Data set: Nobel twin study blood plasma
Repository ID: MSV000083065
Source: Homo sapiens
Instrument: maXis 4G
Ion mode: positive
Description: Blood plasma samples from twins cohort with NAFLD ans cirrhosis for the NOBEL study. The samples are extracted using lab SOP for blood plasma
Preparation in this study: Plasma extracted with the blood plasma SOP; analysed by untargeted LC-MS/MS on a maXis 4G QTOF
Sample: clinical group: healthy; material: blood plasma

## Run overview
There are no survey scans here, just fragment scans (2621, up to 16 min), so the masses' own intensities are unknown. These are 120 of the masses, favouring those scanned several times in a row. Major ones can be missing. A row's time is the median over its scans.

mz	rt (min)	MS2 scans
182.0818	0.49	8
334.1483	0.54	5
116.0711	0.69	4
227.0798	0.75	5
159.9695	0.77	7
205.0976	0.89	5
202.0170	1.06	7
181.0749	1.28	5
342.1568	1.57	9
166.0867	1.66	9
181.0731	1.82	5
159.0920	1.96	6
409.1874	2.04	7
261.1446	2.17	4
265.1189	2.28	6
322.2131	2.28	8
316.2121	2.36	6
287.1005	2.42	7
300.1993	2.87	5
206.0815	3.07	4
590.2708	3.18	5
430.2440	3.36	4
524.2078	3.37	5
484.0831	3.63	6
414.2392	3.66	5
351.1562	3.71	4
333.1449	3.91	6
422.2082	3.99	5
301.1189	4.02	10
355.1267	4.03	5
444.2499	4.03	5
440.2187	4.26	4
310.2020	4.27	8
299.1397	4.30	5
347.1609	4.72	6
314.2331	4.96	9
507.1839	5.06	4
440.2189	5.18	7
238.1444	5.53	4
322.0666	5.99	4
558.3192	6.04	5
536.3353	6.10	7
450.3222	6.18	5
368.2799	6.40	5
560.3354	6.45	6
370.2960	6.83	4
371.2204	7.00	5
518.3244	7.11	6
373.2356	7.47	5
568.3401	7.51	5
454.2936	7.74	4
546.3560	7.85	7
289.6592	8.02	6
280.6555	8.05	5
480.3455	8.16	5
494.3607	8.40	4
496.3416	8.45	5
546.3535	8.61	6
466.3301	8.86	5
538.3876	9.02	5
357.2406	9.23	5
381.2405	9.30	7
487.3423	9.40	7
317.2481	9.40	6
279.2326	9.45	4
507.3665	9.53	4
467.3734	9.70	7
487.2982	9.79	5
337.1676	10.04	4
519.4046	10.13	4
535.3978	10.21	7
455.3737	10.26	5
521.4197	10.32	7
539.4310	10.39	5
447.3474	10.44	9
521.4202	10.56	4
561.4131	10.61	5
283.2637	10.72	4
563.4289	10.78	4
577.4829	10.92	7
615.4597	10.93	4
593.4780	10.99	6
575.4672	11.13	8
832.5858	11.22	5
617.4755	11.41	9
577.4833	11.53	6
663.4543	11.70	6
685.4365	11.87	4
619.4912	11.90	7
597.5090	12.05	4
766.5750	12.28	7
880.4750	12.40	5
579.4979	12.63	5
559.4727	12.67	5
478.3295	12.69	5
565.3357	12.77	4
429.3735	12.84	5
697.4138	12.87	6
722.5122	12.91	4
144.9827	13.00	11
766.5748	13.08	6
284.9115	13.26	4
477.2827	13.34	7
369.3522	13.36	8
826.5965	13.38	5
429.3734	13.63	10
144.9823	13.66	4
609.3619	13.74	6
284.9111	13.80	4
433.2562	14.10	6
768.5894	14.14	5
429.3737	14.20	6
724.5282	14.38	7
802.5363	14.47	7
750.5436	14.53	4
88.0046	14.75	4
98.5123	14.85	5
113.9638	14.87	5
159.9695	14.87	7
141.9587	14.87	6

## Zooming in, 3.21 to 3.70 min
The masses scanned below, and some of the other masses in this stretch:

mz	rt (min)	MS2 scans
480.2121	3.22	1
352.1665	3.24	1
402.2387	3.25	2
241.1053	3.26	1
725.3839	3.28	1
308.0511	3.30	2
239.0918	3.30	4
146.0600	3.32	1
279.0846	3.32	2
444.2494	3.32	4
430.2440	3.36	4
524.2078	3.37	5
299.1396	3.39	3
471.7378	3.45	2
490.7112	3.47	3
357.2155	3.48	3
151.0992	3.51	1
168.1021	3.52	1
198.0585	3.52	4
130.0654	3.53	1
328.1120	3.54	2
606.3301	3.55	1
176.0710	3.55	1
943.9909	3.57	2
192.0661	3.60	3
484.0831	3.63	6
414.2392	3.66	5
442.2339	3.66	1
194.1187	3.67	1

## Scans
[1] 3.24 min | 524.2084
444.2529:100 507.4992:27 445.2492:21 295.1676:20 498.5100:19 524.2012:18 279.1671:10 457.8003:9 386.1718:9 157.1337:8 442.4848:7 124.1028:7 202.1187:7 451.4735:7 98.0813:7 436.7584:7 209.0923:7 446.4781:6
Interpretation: Ion formula probably C24H34N3O8S+. This scan alone may not settle the call.

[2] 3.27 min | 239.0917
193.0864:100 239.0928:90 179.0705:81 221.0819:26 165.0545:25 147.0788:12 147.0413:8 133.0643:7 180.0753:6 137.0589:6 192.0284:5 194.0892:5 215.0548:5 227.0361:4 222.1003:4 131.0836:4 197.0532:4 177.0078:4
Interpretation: C12H15O5+; most likely C12H14O5 as [M+H]+. No structure assigned. This scan alone may not settle the call.
Structure candidates for C12H14O5 [M+H]+, most likely first:
3-carboxy-4-methyl-5-propylene-2-furanpropanoic acid, CC=Cc1oc(CCC(=O)O)c(C(=O)O)c1C (19%)
3,4-dimethyl-5-carboxyethyl-2-furanacrylic acid, Cc1c(C=CC(=O)O)oc(CCC(=O)O)c1C (4%)
something else (77%)
Annotated peaks:
m/z 133.0643 C9H9O+ (loss of C3H6O4)
m/z 137.0589 C8H9O2+ (loss of C4H6O3)
m/z 165.0545 C9H9O3+ (loss of C3H6O2)
m/z 179.0705 C10H11O3+ (loss of C2H4O2)
m/z 193.0864 C11H13O3+ (loss of CH2O2)
m/z 221.0819 C12H13O4+ (loss of H2O)
m/z 239.0928 C12H15O5+ precursor

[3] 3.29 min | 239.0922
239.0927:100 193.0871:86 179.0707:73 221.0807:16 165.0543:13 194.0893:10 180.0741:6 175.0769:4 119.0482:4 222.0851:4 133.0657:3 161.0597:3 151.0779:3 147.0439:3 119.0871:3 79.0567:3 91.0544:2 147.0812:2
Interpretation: C12H15O5+; most likely C12H14O5 as [M+H]+. No structure assigned. This scan alone may not settle the call.
Structure candidates for C12H14O5 [M+H]+, most likely first:
3-carboxy-4-methyl-5-propylene-2-furanpropanoic acid, CC=Cc1oc(CCC(=O)O)c(C(=O)O)c1C (19%)
3,4-dimethyl-5-carboxyethyl-2-furanacrylic acid, Cc1c(C=CC(=O)O)oc(CCC(=O)O)c1C (4%)
something else (77%)
Annotated peaks:
m/z 165.0543 C9H9O3+ (loss of C3H6O2)
m/z 179.0707 C10H11O3+ (loss of C2H4O2)
m/z 193.0871 C11H13O3+ (loss of CH2O2)
m/z 221.0807 C12H13O4+ (loss of H2O)
m/z 239.0927 C12H15O5+ precursor

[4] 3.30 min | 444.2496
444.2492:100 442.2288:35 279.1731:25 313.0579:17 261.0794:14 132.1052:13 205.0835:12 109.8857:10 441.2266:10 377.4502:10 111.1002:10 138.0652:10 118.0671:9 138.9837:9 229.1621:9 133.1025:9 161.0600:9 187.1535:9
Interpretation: Ion formula probably C24H34N3O5+.

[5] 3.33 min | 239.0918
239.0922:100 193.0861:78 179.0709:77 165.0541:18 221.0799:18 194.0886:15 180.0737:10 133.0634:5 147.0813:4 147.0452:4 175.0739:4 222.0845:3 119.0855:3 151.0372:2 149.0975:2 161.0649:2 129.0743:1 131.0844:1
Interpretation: C12H15O5+; most likely C12H14O5 as [M+H]+. No structure assigned. This scan alone may not settle the call.
Structure candidates for C12H14O5 [M+H]+, most likely first:
3-carboxy-4-methyl-5-propylene-2-furanpropanoic acid, CC=Cc1oc(CCC(=O)O)c(C(=O)O)c1C (32%)
3,4-dimethyl-5-carboxyethyl-2-furanacrylic acid, Cc1c(C=CC(=O)O)oc(CCC(=O)O)c1C (13%)
CC1=CC(=O)C(CC(=O)O)(CC(=O)O)C(C)=C1 (3%)
CC1=CC=C(C)C(CC(=O)O)(CC(=O)O)C1=O (3%)
something else (49%)
Annotated peaks:
m/z 147.0452 C9H7O2+ (loss of C3H8O3)
m/z 147.0813 C10H11O+ (loss of C2H4O4)
m/z 165.0541 C9H9O3+ (loss of C3H6O2)
m/z 179.0709 C10H11O3+ (loss of C2H4O2)
m/z 193.0861 C11H13O3+ (loss of CH2O2)
m/z 239.0922 C12H15O5+ precursor

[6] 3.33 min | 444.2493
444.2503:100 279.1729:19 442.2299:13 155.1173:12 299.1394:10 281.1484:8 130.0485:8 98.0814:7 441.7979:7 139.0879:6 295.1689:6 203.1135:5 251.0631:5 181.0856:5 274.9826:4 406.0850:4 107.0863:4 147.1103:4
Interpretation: Ion formula probably C24H34N3O5+. This scan alone may not settle the call.

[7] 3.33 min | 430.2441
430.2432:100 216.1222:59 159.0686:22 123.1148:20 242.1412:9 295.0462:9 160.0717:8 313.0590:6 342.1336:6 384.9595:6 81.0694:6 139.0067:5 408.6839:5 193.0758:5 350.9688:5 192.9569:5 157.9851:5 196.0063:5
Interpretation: Ion formula probably C21H36NO8+.

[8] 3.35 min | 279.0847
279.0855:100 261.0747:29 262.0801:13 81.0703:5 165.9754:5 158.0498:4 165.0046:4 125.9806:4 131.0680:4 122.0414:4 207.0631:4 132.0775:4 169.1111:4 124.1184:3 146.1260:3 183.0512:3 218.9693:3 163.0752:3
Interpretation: Ion formula probably C12H16NaO6+.

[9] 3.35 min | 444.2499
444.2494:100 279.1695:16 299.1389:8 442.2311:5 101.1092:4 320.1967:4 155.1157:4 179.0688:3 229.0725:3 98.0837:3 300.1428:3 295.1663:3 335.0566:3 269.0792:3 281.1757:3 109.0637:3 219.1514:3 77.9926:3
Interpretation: Composition C24H34N3O5+; not identified further. This scan alone may not settle the call.

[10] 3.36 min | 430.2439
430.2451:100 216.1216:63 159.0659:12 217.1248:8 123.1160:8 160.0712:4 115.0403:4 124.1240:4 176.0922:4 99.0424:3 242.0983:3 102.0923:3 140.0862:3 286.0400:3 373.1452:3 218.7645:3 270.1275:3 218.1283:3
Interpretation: Ion formula probably C21H36NO8+. This scan alone may not settle the call.

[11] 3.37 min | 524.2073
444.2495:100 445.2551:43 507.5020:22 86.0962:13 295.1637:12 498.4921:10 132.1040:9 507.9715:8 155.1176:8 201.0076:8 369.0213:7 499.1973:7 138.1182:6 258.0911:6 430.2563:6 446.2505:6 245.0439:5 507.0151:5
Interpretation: [M+H]+ of C24H33N3O8S; a weak lead is COc1cccc(OS(=O)(=O)O)c1OCC(O)CN1CCN(CC(=O)Nc2c(C)cccc2C)CC1 or something close to it. This scan alone may not settle the call.
Structure candidates for C24H33N3O8S [M+H]+, most likely first:
COc1cccc(OS(=O)(=O)O)c1OCC(O)CN1CCN(CC(=O)Nc2c(C)cccc2C)CC1 (7%)
COc1cc(OS(=O)(=O)O)ccc1OCC(O)CN1CCN(CC(=O)Nc2c(C)cccc2C)CC1 (5%)
COc1ccc(OS(=O)(=O)O)cc1OCC(O)CN1CCN(CC(=O)Nc2c(C)cccc2C)CC1 (4%)
something else (84%)
Annotated peaks:
m/z 86.0962 C5H12N+
m/z 155.1176 C8H15N2O+
m/z 444.2495 C24H34N3O5+ (loss of SO3)

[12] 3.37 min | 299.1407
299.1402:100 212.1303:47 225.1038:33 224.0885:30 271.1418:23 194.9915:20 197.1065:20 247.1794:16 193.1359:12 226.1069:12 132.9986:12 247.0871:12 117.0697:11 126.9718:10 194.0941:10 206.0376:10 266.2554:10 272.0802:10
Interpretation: Ion formula probably C17H19N2O3+. This scan alone may not settle the call.

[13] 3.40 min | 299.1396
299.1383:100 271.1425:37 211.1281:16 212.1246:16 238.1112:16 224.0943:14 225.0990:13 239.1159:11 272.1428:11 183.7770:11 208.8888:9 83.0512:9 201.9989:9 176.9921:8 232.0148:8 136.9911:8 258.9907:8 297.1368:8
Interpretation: Ion formula probably C17H19N2O3+.

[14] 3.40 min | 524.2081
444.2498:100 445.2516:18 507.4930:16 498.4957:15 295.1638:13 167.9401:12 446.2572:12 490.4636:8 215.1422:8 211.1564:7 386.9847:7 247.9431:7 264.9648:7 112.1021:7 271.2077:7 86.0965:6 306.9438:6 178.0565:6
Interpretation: C24H34N3O8S+; most likely C24H33N3O8S as [M+H]+. No structure assigned. This scan alone may not settle the call.
Structure candidates for C24H33N3O8S [M+H]+, most likely first:
COc1cccc(OS(=O)(=O)O)c1OCC(O)CN1CCN(CC(=O)Nc2c(C)cccc2C)CC1 (6%)
COc1cc(OS(=O)(=O)O)ccc1OCC(O)CN1CCN(CC(=O)Nc2c(C)cccc2C)CC1 (5%)
COc1ccc(OS(=O)(=O)O)cc1OCC(O)CN1CCN(CC(=O)Nc2c(C)cccc2C)CC1 (4%)
something else (85%)
Annotated peaks:
m/z 86.0965 C5H12N+
m/z 444.2498 C24H34N3O5+ (loss of SO3)

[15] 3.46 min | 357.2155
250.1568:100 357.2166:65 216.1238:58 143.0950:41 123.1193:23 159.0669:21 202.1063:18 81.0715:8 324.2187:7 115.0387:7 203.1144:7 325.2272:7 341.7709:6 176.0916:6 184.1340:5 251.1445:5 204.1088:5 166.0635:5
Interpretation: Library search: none. No confident formula. Low-mass fragments fit 115.0387 C5H7O3+.

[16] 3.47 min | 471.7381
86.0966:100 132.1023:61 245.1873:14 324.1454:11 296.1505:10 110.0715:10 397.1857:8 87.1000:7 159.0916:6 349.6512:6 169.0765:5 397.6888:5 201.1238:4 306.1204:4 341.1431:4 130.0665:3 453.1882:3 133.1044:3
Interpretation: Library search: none. No confident formula. Low-mass fragments fit 159.0916 C10H11N2+, 132.1023 C6H14NO2+, 110.0715 C5H8N3+, 86.0966 C5H12N+. Possible markers: 86.0966 (leucine or isoleucine immonium).

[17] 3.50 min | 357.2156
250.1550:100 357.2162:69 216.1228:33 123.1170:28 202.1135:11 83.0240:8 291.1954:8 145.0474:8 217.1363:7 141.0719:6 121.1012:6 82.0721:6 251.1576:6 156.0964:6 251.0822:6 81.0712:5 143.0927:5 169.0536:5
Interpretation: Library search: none. No confident formula. Low-mass fragments fit 143.0927 C5H11N4O+, 123.1170 C9H15+, 121.1012 C9H13+, 83.0240 C3H3N2O+.

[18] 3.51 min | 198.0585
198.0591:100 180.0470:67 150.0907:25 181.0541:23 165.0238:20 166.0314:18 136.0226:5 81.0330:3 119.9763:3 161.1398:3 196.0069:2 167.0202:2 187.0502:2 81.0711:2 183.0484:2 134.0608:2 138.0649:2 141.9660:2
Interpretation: Ion formula probably C9H12NO2S+. This spectrum alone may not be enough to confirm it.
Annotated peaks:
m/z 81.0330 C5H5O+ (loss of C4H7NOS)
m/z 136.0226 C7H6NS+ (loss of C2H6O2)
m/z 150.0907 C9H12NO+ (loss of OS)
m/z 165.0238 C8H7NOS+•
m/z 166.0314 C8H8NOS+ (loss of CH4O)
m/z 180.0470 C9H10NOS+ (loss of H2O)
m/z 198.0591 C9H12NO2S+ precursor

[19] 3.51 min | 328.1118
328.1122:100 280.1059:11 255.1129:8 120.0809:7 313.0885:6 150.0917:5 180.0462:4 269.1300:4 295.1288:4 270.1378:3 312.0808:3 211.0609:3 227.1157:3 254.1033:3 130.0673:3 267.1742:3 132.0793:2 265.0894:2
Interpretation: Ion formula probably C17H18N3O2S+.

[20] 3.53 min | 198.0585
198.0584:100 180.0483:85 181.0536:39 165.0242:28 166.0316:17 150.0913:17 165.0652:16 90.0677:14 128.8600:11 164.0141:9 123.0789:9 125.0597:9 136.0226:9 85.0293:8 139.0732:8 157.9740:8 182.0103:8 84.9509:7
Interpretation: Ion formula probably C9H12NO2S+. This spectrum alone may not be enough to confirm it.
Annotated peaks:
m/z 85.0293 C4H5O2+ (loss of C5H7NS)
m/z 125.0597 C7H9O2+ (loss of C2H3NS)
m/z 136.0226 C7H6NS+ (loss of C2H6O2)
m/z 150.0913 C9H12NO+ (loss of OS)
m/z 165.0242 C8H7NOS+•
m/z 166.0316 C8H8NOS+ (loss of CH4O)
m/z 180.0483 C9H10NOS+ (loss of H2O)
m/z 198.0584 C9H12NO2S+ precursor

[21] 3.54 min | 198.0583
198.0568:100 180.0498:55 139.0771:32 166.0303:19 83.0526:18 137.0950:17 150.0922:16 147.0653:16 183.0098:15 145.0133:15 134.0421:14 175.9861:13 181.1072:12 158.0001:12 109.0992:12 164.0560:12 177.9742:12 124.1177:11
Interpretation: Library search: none. No confident formula. Precursor loses CH2O2 + H2O to 134.0421.

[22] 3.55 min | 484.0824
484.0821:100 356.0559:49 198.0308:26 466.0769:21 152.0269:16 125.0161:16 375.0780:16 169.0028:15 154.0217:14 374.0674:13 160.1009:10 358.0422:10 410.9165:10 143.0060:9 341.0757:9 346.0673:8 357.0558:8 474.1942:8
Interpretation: Ion formula probably C21H23ClNO8S+.

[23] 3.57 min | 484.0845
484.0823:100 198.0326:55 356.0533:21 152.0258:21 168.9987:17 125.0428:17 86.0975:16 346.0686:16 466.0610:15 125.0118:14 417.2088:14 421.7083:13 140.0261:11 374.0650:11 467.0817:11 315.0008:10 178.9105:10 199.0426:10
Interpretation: [M+H]+ of C21H22ClNO8S; probably O=C(O)C1OC(OC(=O)C(c2ccccc2Cl)N2CCc3sccc3C2)C(O)C(O)C1O or a near isomer.
Annotated peaks:
m/z 86.0975 C5H12N+
m/z 125.0118 C5H3NO3+•
m/z 125.0428 C7H9S+
m/z 140.0261 C7H7ClN+
m/z 152.0258 C8H7ClN+
m/z 198.0326 C9H9ClNO2+
m/z 199.0426 C9H11O3S+
m/z 346.0686 C14H17ClNO7+ (loss of C7H6OS)
m/z 356.0533 C15H15ClNO7+ (loss of C6H8OS)
m/z 374.0650 C15H17ClNO8+ (loss of C6H6S)
m/z 467.0817 C21H22ClNO7S+•
m/z 484.0823 C21H23ClNO8S+ precursor

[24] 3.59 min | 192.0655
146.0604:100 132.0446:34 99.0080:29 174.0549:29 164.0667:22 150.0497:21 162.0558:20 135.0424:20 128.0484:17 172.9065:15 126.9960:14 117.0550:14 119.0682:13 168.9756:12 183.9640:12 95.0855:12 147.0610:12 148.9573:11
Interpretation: Composition C10H10NO3+; not identified further.

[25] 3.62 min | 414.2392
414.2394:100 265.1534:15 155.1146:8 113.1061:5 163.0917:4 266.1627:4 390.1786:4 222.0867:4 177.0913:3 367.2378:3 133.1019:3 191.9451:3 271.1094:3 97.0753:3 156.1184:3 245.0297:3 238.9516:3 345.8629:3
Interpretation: Ion formula probably C23H32N3O4+. This scan alone may not settle the call.

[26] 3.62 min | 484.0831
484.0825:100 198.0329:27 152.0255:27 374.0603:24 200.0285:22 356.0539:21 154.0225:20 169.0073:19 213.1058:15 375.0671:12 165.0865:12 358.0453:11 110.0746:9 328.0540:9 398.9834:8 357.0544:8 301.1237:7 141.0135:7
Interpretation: Ion formula probably C21H23ClNO8S+.
Annotated peaks:
m/z 141.0135 C4H10ClOS+
m/z 152.0255 C8H7ClN+
m/z 200.0285 C12H8OS+•
m/z 301.1237 C18H20ClNO+•
m/z 328.0540 C15H17ClO4S+•
m/z 356.0539 C15H15ClNO7+ (loss of C6H8OS)
m/z 358.0453 C15H15ClO8+•
m/z 374.0603 C19H17ClNO3S+ (loss of C2H6O5)
m/z 375.0671 C16H20ClO6S+ (loss of C5H3NO2)
m/z 484.0825 C21H23ClNO8S+ precursor

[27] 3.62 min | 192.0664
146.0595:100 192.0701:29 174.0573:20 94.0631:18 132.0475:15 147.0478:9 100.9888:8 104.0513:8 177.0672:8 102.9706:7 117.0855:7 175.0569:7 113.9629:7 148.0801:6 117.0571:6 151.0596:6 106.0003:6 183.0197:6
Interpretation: C10H10NO3+; most likely C10H9NO3 as [M+H]+. No structure assigned.
Structure candidates for C10H9NO3 [M+H]+, most likely first:
(2-oxo-2,3-dihydro-1H-indol-3-yl)acetic acid, O=C(O)CC1C(O)=Nc2ccccc21 (10%)
something else (90%)
Annotated peaks:
m/z 146.0595 C9H8NO+ (loss of CH2O2)

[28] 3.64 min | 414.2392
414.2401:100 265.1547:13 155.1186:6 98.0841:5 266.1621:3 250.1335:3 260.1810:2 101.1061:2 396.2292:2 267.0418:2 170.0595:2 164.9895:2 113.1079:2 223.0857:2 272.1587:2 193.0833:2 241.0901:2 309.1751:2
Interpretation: C23H32N3O4+; most likely C23H31N3O4 as [M+H]+. No structure assigned.
Structure candidates for C23H31N3O4 [M+H]+, most likely first:
Cc1cccc(C)c1NC(=O)CN1CCN(CC(O)COc2ccccc2O)CC1 (14%)
Cc1cccc(C)c1NC(=O)CN1CCN(CC(O)COc2cccc(O)c2)CC1 (in silico) (4%)
Cc1cccc(C)c1NC(=O)CN1CCN(CC(O)COc2ccc(O)cc2)CC1 (in silico) (3%)
Cc1ccc(NC(=O)CN2CCN(CC(O)COc3ccccc3O)CC2)c(C)c1 (in silico) (3%)
something else (76%)
Annotated peaks:
m/z 113.1079 C6H13N2+
m/z 155.1186 C8H15N2O+
m/z 170.0595 C11H8NO+
m/z 250.1335 C16H16N3+ (loss of C7H16O4)
m/z 265.1547 C14H21N2O3+ (loss of C9H11NO)
m/z 266.1621 C14H22N2O3+•
m/z 396.2292 C23H30N3O3+ (loss of H2O)
m/z 414.2401 C23H32N3O4+ precursor

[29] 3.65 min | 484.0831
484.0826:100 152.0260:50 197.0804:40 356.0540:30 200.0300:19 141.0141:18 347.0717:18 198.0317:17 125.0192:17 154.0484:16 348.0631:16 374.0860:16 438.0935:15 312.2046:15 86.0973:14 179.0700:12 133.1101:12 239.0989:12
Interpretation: [M+H]+ of C21H22ClNO8S; probably O=C(O)C1OC(OC(=O)C(c2ccccc2Cl)N2CCc3sccc3C2)C(O)C(O)C1O or a near isomer. Class: Organooxygen compounds.
Annotated peaks:
m/z 86.0973 C5H12N+
m/z 125.0192 C4H10ClS+
m/z 141.0141 C4H10ClOS+
m/z 152.0260 C8H7ClN+
m/z 179.0700 C10H11O3+
m/z 197.0804 C10H13O4+
m/z 198.0317 C9H9ClNO2+
m/z 200.0300 C9H11ClNS+
m/z 347.0717 C15H20ClO5S+ (loss of C6H3NO3)
m/z 348.0631 C17H15ClNO5+ (loss of C4H8O3S)
m/z 356.0540 C15H15ClNO7+ (loss of C6H8OS)
m/z 374.0860 C18H16NO8+ (loss of C3H7ClS)
m/z 484.0826 C21H23ClNO8S+ precursor

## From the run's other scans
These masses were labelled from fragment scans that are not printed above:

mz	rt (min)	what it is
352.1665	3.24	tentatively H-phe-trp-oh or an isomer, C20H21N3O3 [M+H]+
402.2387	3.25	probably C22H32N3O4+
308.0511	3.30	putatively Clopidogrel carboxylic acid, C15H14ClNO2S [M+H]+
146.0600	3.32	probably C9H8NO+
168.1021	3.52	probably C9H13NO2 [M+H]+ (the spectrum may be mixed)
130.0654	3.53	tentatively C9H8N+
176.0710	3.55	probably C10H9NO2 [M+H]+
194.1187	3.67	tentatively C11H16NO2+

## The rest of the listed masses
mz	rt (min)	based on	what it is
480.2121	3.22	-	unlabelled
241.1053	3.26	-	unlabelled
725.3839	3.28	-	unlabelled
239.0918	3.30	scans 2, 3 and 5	probably C12H14O5 [M+H]+
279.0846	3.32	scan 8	tentatively C12H16NaO6+
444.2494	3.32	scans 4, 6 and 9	tentatively C24H34N3O5+
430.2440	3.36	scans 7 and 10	tentatively C21H36NO8+
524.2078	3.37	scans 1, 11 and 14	tentatively COc1cccc(OS(=O)(=O)O)c1OCC(O)CN1CCN(CC(=O)Nc2c(C)cccc2C)CC1 or an isomer, C24H33N3O8S [M+H]+
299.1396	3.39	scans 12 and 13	tentatively C17H19N2O3+
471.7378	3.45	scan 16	unlabelled
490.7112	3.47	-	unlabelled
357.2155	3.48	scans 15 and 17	unlabelled
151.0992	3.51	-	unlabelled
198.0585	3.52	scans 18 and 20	tentatively C9H12NO2S+
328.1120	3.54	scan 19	tentatively C17H18N3O2S+
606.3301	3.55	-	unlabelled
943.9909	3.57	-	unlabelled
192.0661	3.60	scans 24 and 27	probably C10H9NO3 [M+H]+
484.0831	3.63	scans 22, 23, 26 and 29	likely O=C(O)C1OC(OC(=O)C(c2ccccc2Cl)N2CCc3sccc3C2)C(O)C(O)C1O or an isomer, C21H22ClNO8S [M+H]+
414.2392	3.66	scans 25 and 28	probably C23H31N3O4 [M+H]+
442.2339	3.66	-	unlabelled